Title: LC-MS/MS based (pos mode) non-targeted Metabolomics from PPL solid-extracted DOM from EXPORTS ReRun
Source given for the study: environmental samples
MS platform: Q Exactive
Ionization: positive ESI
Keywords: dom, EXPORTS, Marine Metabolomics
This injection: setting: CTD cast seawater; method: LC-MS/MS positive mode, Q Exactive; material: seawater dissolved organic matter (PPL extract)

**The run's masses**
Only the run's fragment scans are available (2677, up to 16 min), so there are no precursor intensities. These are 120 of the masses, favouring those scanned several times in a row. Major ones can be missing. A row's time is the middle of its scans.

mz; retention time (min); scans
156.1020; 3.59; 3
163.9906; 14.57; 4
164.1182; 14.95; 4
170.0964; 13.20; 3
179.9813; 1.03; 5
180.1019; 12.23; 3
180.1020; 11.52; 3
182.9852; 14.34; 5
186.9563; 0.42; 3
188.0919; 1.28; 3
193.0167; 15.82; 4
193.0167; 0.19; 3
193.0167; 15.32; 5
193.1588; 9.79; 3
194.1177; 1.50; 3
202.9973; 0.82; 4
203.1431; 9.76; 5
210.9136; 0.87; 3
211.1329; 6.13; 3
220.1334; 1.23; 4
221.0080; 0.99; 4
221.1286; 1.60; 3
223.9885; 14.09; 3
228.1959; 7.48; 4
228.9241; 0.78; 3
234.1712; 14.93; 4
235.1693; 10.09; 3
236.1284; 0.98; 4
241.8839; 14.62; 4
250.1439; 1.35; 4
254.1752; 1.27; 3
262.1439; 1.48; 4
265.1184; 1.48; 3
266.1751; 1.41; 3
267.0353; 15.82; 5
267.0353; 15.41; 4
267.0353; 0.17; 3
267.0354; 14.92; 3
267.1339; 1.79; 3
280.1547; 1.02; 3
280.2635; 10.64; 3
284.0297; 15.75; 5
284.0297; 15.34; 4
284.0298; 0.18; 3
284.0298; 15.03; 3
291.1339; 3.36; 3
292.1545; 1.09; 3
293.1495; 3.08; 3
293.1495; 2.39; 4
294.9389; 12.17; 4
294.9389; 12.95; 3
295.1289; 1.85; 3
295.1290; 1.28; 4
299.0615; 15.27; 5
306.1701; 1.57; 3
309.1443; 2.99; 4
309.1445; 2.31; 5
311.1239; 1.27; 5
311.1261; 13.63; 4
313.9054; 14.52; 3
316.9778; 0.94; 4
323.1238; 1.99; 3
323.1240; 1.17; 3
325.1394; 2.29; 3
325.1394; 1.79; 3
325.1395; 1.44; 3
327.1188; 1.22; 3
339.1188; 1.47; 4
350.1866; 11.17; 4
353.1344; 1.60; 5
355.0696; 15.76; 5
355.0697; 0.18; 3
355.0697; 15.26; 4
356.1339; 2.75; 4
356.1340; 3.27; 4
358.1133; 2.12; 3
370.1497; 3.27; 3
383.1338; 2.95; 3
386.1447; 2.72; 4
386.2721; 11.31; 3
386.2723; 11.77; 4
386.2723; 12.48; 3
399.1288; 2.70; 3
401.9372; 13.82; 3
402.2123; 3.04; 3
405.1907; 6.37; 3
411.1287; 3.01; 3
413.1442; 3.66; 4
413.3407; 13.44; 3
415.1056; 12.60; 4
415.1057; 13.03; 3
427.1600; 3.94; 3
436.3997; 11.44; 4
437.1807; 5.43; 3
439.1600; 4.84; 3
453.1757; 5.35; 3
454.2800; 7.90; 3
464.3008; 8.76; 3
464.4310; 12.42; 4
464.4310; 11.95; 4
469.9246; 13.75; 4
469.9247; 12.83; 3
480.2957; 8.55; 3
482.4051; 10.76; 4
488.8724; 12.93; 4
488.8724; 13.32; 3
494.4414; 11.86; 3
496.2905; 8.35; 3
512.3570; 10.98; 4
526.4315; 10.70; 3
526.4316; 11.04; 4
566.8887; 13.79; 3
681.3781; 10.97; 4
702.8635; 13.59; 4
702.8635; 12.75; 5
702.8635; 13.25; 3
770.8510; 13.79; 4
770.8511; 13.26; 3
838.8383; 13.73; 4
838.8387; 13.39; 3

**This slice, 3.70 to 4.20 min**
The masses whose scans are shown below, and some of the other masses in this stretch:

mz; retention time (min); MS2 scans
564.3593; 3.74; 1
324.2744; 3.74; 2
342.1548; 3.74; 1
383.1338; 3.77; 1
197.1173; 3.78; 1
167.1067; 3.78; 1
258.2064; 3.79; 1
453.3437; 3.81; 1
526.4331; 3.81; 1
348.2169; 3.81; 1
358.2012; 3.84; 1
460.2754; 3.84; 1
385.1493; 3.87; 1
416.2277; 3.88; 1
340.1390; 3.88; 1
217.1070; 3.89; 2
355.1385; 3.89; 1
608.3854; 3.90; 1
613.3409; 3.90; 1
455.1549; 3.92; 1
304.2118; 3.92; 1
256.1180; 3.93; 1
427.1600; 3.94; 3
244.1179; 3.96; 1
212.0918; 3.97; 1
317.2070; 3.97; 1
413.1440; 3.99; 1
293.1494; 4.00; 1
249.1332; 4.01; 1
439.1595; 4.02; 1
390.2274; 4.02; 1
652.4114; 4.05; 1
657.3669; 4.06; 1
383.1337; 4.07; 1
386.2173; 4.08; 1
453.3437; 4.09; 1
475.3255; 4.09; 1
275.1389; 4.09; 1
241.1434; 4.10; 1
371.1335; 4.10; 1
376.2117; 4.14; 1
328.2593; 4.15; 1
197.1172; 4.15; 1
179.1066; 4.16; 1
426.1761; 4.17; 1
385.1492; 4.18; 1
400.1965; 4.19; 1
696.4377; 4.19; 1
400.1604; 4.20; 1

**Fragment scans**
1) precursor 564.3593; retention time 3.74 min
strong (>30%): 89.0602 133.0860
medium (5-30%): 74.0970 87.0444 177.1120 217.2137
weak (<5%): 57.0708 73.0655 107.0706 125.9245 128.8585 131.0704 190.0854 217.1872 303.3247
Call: Ion formula C24H54NO13+; adduct and structure open.
Peak formulas, by exact mass:
177.1120 = C8H17O4+
133.0860 = C6H13O3+
89.0602 = C4H9O2+
87.0444 = C4H7O2+

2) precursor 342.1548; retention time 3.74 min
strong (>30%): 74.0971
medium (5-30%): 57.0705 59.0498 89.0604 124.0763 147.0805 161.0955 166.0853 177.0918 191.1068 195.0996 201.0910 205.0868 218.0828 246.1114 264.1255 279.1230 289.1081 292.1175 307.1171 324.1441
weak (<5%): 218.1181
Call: Best ion formula, uncertain: C16H24NO7+.
Peak formulas, by exact mass:
324.1441 = C16H22NO6+ (loss of H2O)
289.1081 = C16H17O5+ (loss of 2 H2O + NH3)
279.1230 = C15H19O5+ (loss of CH5NO2)
218.1181 = C13H16NO2+
205.0868 = C12H13O3+
201.0910 = C13H13O2+
191.1068 = C12H15O2+
177.0918 = C11H13O2+
147.0805 = C10H11O+
124.0763 = C7H10NO+
89.0604 = C4H9O2+
74.0971 = C4H12N+
59.0498 = C3H7O+
57.0705 = C4H9+

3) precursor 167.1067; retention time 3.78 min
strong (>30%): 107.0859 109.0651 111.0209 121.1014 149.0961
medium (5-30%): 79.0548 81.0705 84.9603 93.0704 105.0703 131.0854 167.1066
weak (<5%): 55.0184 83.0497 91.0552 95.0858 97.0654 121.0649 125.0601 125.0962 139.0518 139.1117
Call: Ion formula C10H15O2+; adduct and structure open.
Peak formulas, by exact mass:
167.1066 = C10H15O2+ (precursor)
149.0961 = C10H13O+ (loss of H2O)
139.1117 = C9H15O+ (loss of CO)
131.0854 = C10H11+ (loss of 2 H2O)
121.1014 = C9H13+ (loss of CH2O2)
121.0649 = C8H9O+ (loss of C2H6O)
109.0651 = C7H9O+ (loss of C3H6O)
107.0859 = C8H11+ (loss of C2H4O2)
105.0703 = C8H9+ (loss of C2H6O2)
93.0704 = C7H9+ (loss of C3H6O2)
83.0497 = C5H7O+ (loss of C5H8O)
81.0705 = C6H9+ (loss of C4H6O2)
79.0548 = C6H7+ (loss of C4H8O2)

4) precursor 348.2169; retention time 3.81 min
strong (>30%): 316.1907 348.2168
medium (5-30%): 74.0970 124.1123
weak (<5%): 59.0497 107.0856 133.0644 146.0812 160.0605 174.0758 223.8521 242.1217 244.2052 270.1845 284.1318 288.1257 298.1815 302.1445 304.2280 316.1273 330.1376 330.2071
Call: Likely formula C20H29NO4 ([M+H]+, ion C20H30NO4+).
Peak formulas, by exact mass:
348.2168 = C20H30NO4+ (precursor)
316.1907 = C19H26NO3+ (loss of CH4O)
304.2280 = C19H30NO2+ (loss of CO2)
174.0758 = C7H12NO4+
160.0605 = C6H10NO4+
124.1123 = C8H14N+
74.0970 = C4H12N+

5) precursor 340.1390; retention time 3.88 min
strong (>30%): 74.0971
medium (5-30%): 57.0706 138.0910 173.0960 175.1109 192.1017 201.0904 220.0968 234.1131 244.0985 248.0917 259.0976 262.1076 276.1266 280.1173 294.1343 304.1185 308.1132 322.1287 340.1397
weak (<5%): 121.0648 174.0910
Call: Likely formula C16H21NO7 ([M+H]+, ion C16H22NO7+).
Peak formulas, by exact mass:
340.1397 = C16H22NO7+ (precursor)
322.1287 = C16H20NO6+ (loss of H2O)
308.1132 = C15H18NO6+ (loss of CH4O)
304.1185 = C16H18NO5+ (loss of 2 H2O)
294.1343 = C15H20NO5+ (loss of CH2O2)
262.1076 = C14H16NO4+ (loss of C2H6O3)
259.0976 = C15H15O4+
248.0917 = C13H14NO4+ (loss of C3H8O3)
244.0985 = C14H14NO3+
234.1131 = C13H16NO3+
220.0968 = C12H14NO3+
192.1017 = C11H14NO2+
174.0910 = C11H12NO+
173.0960 = C12H13O+
138.0910 = C8H12NO+
121.0648 = C8H9O+
74.0971 = C4H12N+
57.0706 = C4H9+

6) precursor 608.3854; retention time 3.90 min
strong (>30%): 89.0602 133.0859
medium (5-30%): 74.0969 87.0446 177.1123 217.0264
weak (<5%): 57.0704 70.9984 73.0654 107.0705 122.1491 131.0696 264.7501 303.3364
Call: [M+NH4]+ of C26H54O14: HO-PEG13-OH, OCCOCCOCCOCCOCCOCCOCCOCCOCCOCCOCCOCCOCCO. Class: Organooxygen compounds.
Structure candidates for C26H54O14 [M+NH4]+, most likely first:
HO-PEG13-OH, OCCOCCOCCOCCOCCOCCOCCOCCOCCOCCOCCOCCOCCO, p=0.95
other, p=0.05
Peak formulas, by exact mass:
177.1123 = C8H17O4+
133.0859 = C6H13O3+
89.0602 = C4H9O2+
87.0446 = C4H7O2+

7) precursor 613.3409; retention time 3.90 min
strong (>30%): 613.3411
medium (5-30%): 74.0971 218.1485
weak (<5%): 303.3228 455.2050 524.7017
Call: Elutes with scan 6, and the two masses fit one molecule, C26H54O14, as [M+NH4]+ there and [M+Na]+ here. That would make the ion C26H54NaO14+.

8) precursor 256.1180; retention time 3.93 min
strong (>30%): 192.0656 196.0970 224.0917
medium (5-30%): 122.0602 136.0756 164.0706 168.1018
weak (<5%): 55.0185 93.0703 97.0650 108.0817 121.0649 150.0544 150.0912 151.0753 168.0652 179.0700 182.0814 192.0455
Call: Likely formula C12H17NO5 ([M+H]+, ion C12H18NO5+).
Structure candidates for C12H17NO5 [M+H]+, most likely first:
COC(=O)CCC1(C)C=C(CC(=O)OC)NC1=O, p=0.08
COC(=O)C=C1CNC(=O)C1(C)CCC(=O)OC, p=0.06
COC(=O)CCC1C(=O)NC2(C)OC(=O)CC12C, p=0.04
other, p=0.82
Peak formulas, by exact mass:
224.0917 = C11H14NO4+ (loss of CH4O)
196.0970 = C10H14NO3+ (loss of C2H4O2)
192.0656 = C10H10NO3+
168.1018 = C9H14NO2+ (loss of C3H4O3)
164.0706 = C9H10NO2+ (loss of C3H8O3)
136.0756 = C8H10NO+
122.0602 = C7H8NO+

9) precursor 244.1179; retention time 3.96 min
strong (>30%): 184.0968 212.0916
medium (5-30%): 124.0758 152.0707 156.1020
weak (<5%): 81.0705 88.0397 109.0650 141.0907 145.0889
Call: Likely formula C11H17NO5 ([M+H]+, ion C11H18NO5+).
Peak formulas, by exact mass:
212.0916 = C10H14NO4+ (loss of CH4O)
184.0968 = C9H14NO3+ (loss of C2H4O2)
156.1020 = C8H14NO2+ (loss of C3H4O3)
152.0707 = C8H10NO2+ (loss of C3H8O3)
124.0758 = C7H10NO+

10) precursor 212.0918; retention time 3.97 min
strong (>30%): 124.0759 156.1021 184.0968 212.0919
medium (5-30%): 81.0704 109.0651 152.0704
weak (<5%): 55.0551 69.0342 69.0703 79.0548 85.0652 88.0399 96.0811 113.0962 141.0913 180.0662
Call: Ion formula C10H14NO4+; adduct and structure open.
Peak formulas, by exact mass:
212.0919 = C10H14NO4+ (precursor)
184.0968 = C9H14NO3+ (loss of CO)
156.1021 = C8H14NO2+ (loss of C2O2)
152.0704 = C8H10NO2+ (loss of C2H4O2)
141.0913 = C8H13O2+ (loss of C2HNO2)
124.0759 = C7H10NO+ (loss of C3H4O3)
109.0651 = C7H9O+
81.0704 = C6H9+

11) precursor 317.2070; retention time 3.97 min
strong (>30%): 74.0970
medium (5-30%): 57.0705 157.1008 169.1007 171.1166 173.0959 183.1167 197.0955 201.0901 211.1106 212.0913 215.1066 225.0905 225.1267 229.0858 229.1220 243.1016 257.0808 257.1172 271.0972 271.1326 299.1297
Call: Fragments with one fitting formula: 74.0970 C4H12N+, 57.0705 C4H9+.

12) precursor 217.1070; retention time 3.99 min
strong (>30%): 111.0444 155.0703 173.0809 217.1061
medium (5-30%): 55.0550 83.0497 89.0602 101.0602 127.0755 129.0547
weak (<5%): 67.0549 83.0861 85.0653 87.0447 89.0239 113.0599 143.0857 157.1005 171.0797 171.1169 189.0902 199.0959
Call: Likely formula C10H16O5 ([M+H]+, ion C10H17O5+).
Peak formulas, by exact mass:
217.1061 = C10H17O5+ (precursor)
173.0809 = C8H13O4+ (loss of C2H4O)
155.0703 = C8H11O3+ (loss of C2H6O2)
129.0547 = C6H9O3+ (loss of C4H8O2)
127.0755 = C7H11O2+ (loss of C3H6O3)
111.0444 = C6H7O2+
101.0602 = C5H9O2+
89.0602 = C4H9O2+
87.0447 = C4H7O2+
83.0497 = C5H7O+
55.0550 = C4H7+

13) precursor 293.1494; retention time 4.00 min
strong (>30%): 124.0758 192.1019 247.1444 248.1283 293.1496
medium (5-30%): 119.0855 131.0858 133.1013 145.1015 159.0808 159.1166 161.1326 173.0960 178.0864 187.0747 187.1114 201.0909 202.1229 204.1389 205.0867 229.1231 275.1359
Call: Best ion formula, uncertain: C15H21N2O4+.
Structure candidates for C15H20N2O4 [M+H]+, most likely first:
Epiderstatin, CC1CC(C)C(O)=NC1=CC(=O)CC1CC(=O)N=C(O)C1, p=0.37
other, p=0.63
Peak formulas, by exact mass:
293.1496 = C15H21N2O4+ (precursor)
248.1283 = C14H18NO3+ (loss of CH3NO)
247.1444 = C14H19N2O2+ (loss of CH2O2)
205.0867 = C12H13O3+ (loss of C3H8N2O)
204.1389 = C13H18NO+ (loss of C2H3NO3)
202.1229 = C13H16NO+ (loss of C2H5NO3)
201.0909 = C13H13O2+ (loss of C2H8N2O2)
192.1019 = C11H14NO2+
187.1114 = C13H15O+
178.0864 = C10H12NO2+
173.0960 = C12H13O+
161.1326 = C12H17+
159.1166 = C12H15+
159.0808 = C11H11O+
145.1015 = C11H13+
133.1013 = C10H13+
131.0858 = C10H11+
124.0758 = C7H10NO+
119.0855 = C9H11+

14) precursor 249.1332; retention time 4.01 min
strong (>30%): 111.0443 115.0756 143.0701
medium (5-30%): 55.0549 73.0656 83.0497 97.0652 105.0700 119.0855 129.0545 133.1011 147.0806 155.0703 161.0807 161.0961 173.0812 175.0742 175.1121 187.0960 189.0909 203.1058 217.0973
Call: Likely formula C11H20O6 ([M+H]+, ion C11H21O6+).
Peak formulas, by exact mass:
173.0812 = C8H13O4+ (loss of C3H8O2)
161.0807 = C7H13O4+ (loss of C4H8O2)
155.0703 = C8H11O3+
147.0806 = C10H11O+
143.0701 = C7H11O3+
133.1011 = C10H13+
129.0545 = C6H9O3+
119.0855 = C9H11+
115.0756 = C6H11O2+
111.0443 = C6H7O2+
105.0700 = C8H9+
97.0652 = C6H9O+
83.0497 = C5H7O+
73.0656 = C4H9O+
55.0549 = C4H7+

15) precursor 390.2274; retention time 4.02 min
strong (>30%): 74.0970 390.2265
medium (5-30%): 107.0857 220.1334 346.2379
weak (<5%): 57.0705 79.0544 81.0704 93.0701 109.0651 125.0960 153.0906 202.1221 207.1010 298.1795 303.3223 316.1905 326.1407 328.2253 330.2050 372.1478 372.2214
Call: Ion formula C22H32NO5+; adduct and structure open.
Peak formulas, by exact mass:
390.2265 = C22H32NO5+ (precursor)
346.2379 = C21H32NO3+ (loss of CO2)
220.1334 = C13H18NO2+
153.0906 = C9H13O2+
125.0960 = C8H13O+
109.0651 = C7H9O+
107.0857 = C8H11+
93.0701 = C7H9+
79.0544 = C6H7+
74.0970 = C4H12N+
57.0705 = C4H9+

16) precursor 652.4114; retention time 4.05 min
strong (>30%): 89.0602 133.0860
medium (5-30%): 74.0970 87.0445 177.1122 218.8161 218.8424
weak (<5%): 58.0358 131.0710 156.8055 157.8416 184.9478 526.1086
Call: Likely HO-PEG14-OH, OCCOCCOCCOCCOCCOCCOCCOCCOCCOCCOCCOCCOCCOCCO (C28H58O15, [M+NH4]+).
Structure candidates for C28H58O15 [M+NH4]+, most likely first:
HO-PEG14-OH, OCCOCCOCCOCCOCCOCCOCCOCCOCCOCCOCCOCCOCCOCCO, p=0.84
other, p=0.16
Peak formulas, by exact mass:
177.1122 = C8H17O4+
133.0860 = C6H13O3+
89.0602 = C4H9O2+
87.0445 = C4H7O2+

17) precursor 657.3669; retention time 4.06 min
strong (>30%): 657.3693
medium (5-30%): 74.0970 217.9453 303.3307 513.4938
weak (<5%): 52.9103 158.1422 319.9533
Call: Elutes with scan 16, and the two masses fit one molecule, C28H58O15, as [M+NH4]+ there and [M+Na]+ here. That would make the ion C28H58NaO15+.

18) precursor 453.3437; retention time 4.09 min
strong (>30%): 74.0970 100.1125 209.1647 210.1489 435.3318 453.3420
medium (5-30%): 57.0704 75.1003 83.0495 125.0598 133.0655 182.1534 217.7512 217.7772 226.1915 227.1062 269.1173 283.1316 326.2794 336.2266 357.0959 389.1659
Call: Fragments with one fitting formula: 125.0598 C7H9O2+, 100.1125 C6H14N+, 83.0495 C5H7O+, 74.0970 C4H12N+, 57.0704 C4H9+.

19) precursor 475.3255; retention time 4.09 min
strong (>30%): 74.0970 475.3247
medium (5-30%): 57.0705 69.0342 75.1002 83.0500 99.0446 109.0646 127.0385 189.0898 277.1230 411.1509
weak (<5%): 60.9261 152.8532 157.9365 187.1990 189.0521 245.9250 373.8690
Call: Likely formula C24H44N4O4 ([M+Na]+, ion C24H44N4NaO4+). Another ion of the same compound would help confirm this.
Peak formulas, by exact mass:
475.3247 = C24H44N4NaO4+ (precursor)
189.0898 = C10H14NaO2+
189.0521 = C9H10NaO3+
127.0385 = C6H7O3+
109.0646 = C7H9O+
99.0446 = C5H7O2+
83.0500 = C5H7O+
74.0970 = C4H12N+
69.0342 = C4H5O+
57.0705 = C4H9+

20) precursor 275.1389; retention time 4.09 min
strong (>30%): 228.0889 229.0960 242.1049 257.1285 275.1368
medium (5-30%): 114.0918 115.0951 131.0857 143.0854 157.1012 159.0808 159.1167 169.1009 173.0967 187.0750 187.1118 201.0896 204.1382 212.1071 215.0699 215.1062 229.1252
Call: Likely formula C15H18N2O3 ([M+H]+, ion C15H19N2O3+).
Peak formulas, by exact mass:
275.1368 = C15H19N2O3+ (precursor)
257.1285 = C15H17N2O2+ (loss of H2O)
242.1049 = C14H14N2O2+•
212.1071 = C14H14NO+ (loss of CH5NO2)
204.1382 = C13H18NO+ (loss of C2HNO2)
187.1118 = C13H15O+ (loss of C2H4N2O2)
187.0750 = C12H11O2+ (loss of C3H8N2O)
173.0967 = C12H13O+
169.1009 = C13H13+
159.1167 = C12H15+
159.0808 = C11H11O+
157.1012 = C12H13+
143.0854 = C11H11+
131.0857 = C10H11+
114.0918 = C6H12NO+

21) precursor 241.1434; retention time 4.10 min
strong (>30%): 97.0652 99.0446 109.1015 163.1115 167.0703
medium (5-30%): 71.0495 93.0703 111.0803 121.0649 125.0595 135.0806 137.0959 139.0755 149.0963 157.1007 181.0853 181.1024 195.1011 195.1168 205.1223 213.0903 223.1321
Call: Likely formula C13H20O4 ([M+H]+, ion C13H21O4+).
Peak formulas, by exact mass:
205.1223 = C13H17O2+ (loss of 2 H2O)
167.0703 = C9H11O3+ (loss of C4H10O)
163.1115 = C11H15O+ (loss of C2H6O3)
157.1007 = C12H13+
149.0963 = C10H13O+ (loss of C3H8O3)
139.0755 = C8H11O2+
137.0959 = C9H13O+
135.0806 = C9H11O+
125.0595 = C7H9O2+
121.0649 = C8H9O+
111.0803 = C7H11O+
109.1015 = C8H13+
99.0446 = C5H7O2+
97.0652 = C6H9O+
93.0703 = C7H9+
71.0495 = C4H7O+

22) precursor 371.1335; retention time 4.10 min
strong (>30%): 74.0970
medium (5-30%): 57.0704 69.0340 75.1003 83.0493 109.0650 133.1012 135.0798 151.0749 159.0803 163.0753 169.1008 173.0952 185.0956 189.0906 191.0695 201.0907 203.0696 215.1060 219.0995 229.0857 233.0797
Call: Best ion formula, uncertain: C17H23O9+. This scan alone may not settle the call.

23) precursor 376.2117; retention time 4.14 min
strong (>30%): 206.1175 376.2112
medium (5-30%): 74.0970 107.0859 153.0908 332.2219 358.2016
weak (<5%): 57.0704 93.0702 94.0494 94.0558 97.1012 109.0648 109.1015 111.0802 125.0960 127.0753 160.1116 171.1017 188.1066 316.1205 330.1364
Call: Ion formula C21H30NO5+; adduct and structure open.
Peak formulas, by exact mass:
376.2112 = C21H30NO5+ (precursor)
358.2016 = C21H28NO4+ (loss of H2O)
206.1175 = C12H16NO2+
188.1066 = C12H14NO+
153.0908 = C9H13O2+
127.0753 = C7H11O2+
125.0960 = C8H13O+
109.0648 = C7H9O+
107.0859 = C8H11+
97.1012 = C7H13+
93.0702 = C7H9+
74.0970 = C4H12N+

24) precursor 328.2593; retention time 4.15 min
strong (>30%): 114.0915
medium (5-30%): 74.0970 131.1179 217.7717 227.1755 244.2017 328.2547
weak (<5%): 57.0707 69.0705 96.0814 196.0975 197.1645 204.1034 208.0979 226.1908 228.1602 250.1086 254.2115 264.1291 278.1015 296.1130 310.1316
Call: Likely formula C17H33N3O3 ([M+H]+, ion C17H34N3O3+).
Peak formulas, by exact mass:
244.2017 = C12H26N3O2+ (loss of C5H8O)
227.1755 = C12H23N2O2+
131.1179 = C6H15N2O+
114.0915 = C6H12NO+
74.0970 = C4H12N+

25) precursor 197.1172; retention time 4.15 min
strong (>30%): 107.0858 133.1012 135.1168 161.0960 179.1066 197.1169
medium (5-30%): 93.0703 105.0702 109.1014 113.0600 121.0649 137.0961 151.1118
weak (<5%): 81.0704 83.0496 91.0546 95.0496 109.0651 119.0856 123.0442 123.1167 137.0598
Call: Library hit: Loliolide; C11H16O3; [M+H]+; CC1(C)CC(O)CC2(C)OC(=O)C=C12.
Peak formulas, by exact mass:
197.1169 = C11H17O3+ (precursor)
179.1066 = C11H15O2+ (loss of H2O)
161.0960 = C11H13O+ (loss of 2 H2O)
151.1118 = C10H15O+ (loss of CH2O2)
137.0961 = C9H13O+ (loss of C2H4O2)
137.0598 = C8H9O2+ (loss of C3H8O)
135.1168 = C10H15+ (loss of CH2O3)
133.1012 = C10H13+ (loss of CH2O2 + H2O)
123.1167 = C9H15+ (loss of C2H2O3)
123.0442 = C7H7O2+ (loss of C4H10O)
121.0649 = C8H9O+ (loss of C3H8O2)
119.0856 = C9H11+ (loss of C2H6O3)
113.0600 = C6H9O2+ (loss of C5H8O)
109.1014 = C8H13+ (loss of C3H4O3)
109.0651 = C7H9O+ (loss of C4H8O2)
107.0858 = C8H11+ (loss of C3H6O3)
105.0702 = C8H9+ (loss of C3H8O3)
95.0496 = C6H7O+
93.0703 = C7H9+
91.0546 = C7H7+
83.0496 = C5H7O+
81.0704 = C6H9+

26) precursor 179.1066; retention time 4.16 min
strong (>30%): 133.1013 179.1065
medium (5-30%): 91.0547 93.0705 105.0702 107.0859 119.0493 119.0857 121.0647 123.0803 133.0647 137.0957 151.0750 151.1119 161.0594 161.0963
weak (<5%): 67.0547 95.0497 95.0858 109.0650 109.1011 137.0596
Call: Elutes with scan 25, and together they fit one molecule, C11H16O3, as [M+H]+ there and [M+H-H2O]+ here. So this ion is probably C11H15O2+.
Peak formulas, by exact mass:
179.1065 = C11H15O2+ (precursor)
161.0963 = C11H13O+ (loss of H2O)
151.1119 = C10H15O+ (loss of CO)
151.0750 = C9H11O2+ (loss of C2H4)
137.0957 = C9H13O+ (loss of C2H2O)
137.0596 = C8H9O2+ (loss of C3H6)
133.1013 = C10H13+ (loss of CH2O2)
133.0647 = C9H9O+ (loss of C2H6O)
123.0803 = C8H11O+ (loss of C3H4O)
121.0647 = C8H9O+ (loss of C3H6O)
119.0857 = C9H11+ (loss of C2H4O2)
119.0493 = C8H7O+ (loss of C3H8O)
109.1011 = C8H13+ (loss of C3H2O2)
109.0650 = C7H9O+ (loss of C4H6O)
107.0859 = C8H11+ (loss of C3H4O2)
105.0702 = C8H9+ (loss of C3H6O2)
95.0858 = C7H11+ (loss of C4H4O2)
95.0497 = C6H7O+ (loss of C5H8O)
93.0705 = C7H9+ (loss of C4H6O2)
91.0547 = C7H7+ (loss of C4H8O2)
67.0547 = C5H7+

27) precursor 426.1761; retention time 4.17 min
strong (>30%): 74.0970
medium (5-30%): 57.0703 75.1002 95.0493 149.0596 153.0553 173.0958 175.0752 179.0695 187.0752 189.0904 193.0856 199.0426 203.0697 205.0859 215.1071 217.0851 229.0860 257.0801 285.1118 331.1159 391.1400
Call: Best ion formula, uncertain: C20H28NO9+.
Peak formulas, by exact mass:
391.1400 = C20H23O8+ (loss of H2O + NH3)
229.0860 = C14H13O3+
215.1071 = C14H15O2+
205.0859 = C12H13O3+
193.0856 = C11H13O3+
187.0752 = C12H11O2+
175.0752 = C11H11O2+
173.0958 = C12H13O+
153.0553 = C8H9O3+
149.0596 = C9H9O2+
95.0493 = C6H7O+
74.0970 = C4H12N+
57.0703 = C4H9+

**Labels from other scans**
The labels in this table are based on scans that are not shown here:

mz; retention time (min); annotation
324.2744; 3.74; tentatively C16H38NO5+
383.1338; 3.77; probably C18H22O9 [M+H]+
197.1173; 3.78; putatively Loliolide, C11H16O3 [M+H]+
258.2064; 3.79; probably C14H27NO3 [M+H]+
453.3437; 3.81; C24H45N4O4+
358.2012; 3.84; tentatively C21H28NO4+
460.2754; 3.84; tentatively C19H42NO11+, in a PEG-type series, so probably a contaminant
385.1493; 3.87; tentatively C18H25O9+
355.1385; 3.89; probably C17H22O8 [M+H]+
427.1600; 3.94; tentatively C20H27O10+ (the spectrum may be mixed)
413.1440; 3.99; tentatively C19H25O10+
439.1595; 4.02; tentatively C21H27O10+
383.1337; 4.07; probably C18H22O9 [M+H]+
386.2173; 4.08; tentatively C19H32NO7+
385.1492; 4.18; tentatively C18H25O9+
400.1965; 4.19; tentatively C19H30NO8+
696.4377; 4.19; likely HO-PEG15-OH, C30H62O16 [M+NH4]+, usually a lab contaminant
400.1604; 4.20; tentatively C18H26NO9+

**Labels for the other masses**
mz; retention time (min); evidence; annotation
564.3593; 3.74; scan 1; C24H54NO13+, in a PEG-type series, so probably a contaminant
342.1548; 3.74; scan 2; tentatively C16H24NO7+
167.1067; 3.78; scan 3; C10H15O2+
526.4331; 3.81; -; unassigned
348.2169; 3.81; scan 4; probably C20H29NO4 [M+H]+
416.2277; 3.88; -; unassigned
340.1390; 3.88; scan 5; probably C16H21NO7 [M+H]+
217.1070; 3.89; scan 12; probably C10H16O5 [M+H]+
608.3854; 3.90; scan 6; HO-PEG13-OH, C26H54O14 [M+NH4]+, usually a lab contaminant
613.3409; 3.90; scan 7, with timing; probably [M+Na]+ of the molecule that gives 608.3854 (HO-PEG13-OH), usually a lab contaminant
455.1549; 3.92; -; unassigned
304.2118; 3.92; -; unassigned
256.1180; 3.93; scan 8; probably C12H17NO5 [M+H]+
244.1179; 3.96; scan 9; probably C11H17NO5 [M+H]+
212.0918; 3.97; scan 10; C10H14NO4+
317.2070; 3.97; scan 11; unassigned
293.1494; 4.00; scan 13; tentatively C15H21N2O4+
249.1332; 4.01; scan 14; probably C11H20O6 [M+H]+
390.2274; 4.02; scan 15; C22H32NO5+
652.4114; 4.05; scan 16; likely HO-PEG14-OH, C28H58O15 [M+NH4]+, usually a lab contaminant
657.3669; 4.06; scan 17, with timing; probably [M+Na]+ of the molecule that gives 652.4114 (likely HO-PEG14-OH), usually a lab contaminant
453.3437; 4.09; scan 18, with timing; probably [M+H]+ of the molecule that gives 475.3255 (C24H44N4O4)
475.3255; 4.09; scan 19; probably C24H44N4O4 [M+Na]+
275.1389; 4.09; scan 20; probably C15H18N2O3 [M+H]+
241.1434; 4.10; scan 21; probably C13H20O4 [M+H]+
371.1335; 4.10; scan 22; tentatively C17H23O9+
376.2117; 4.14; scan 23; C21H30NO5+
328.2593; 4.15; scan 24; probably C17H33N3O3 [M+H]+
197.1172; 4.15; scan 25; putatively Loliolide, C11H16O3 [M+H]+
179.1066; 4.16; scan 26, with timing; probably [M+H-H2O]+ of the molecule that gives 197.1172 (putatively Loliolide)
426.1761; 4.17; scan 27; tentatively C20H28NO9+

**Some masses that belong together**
- At 3.90 min, 2 masses probably come from one molecule, HO-PEG13-OH (C26H54O14), usually a lab contaminant: 608.3854 [M+NH4]+ and 613.3409 [M+Na]+.
- At 4.05 min, 2 masses probably come from one molecule, likely HO-PEG14-OH (C28H58O15), usually a lab contaminant: 652.4114 [M+NH4]+ and 657.3669 [M+Na]+.
- At 4.09 min, 2 masses probably come from one molecule, C24H44N4O4: 475.3255 [M+Na]+ and 453.3437 [M+H]+.
- At 4.15 min, 2 masses probably come from one molecule, putatively Loliolide (C11H16O3): 197.1172 [M+H]+ and 179.1066 [M+H-H2O]+.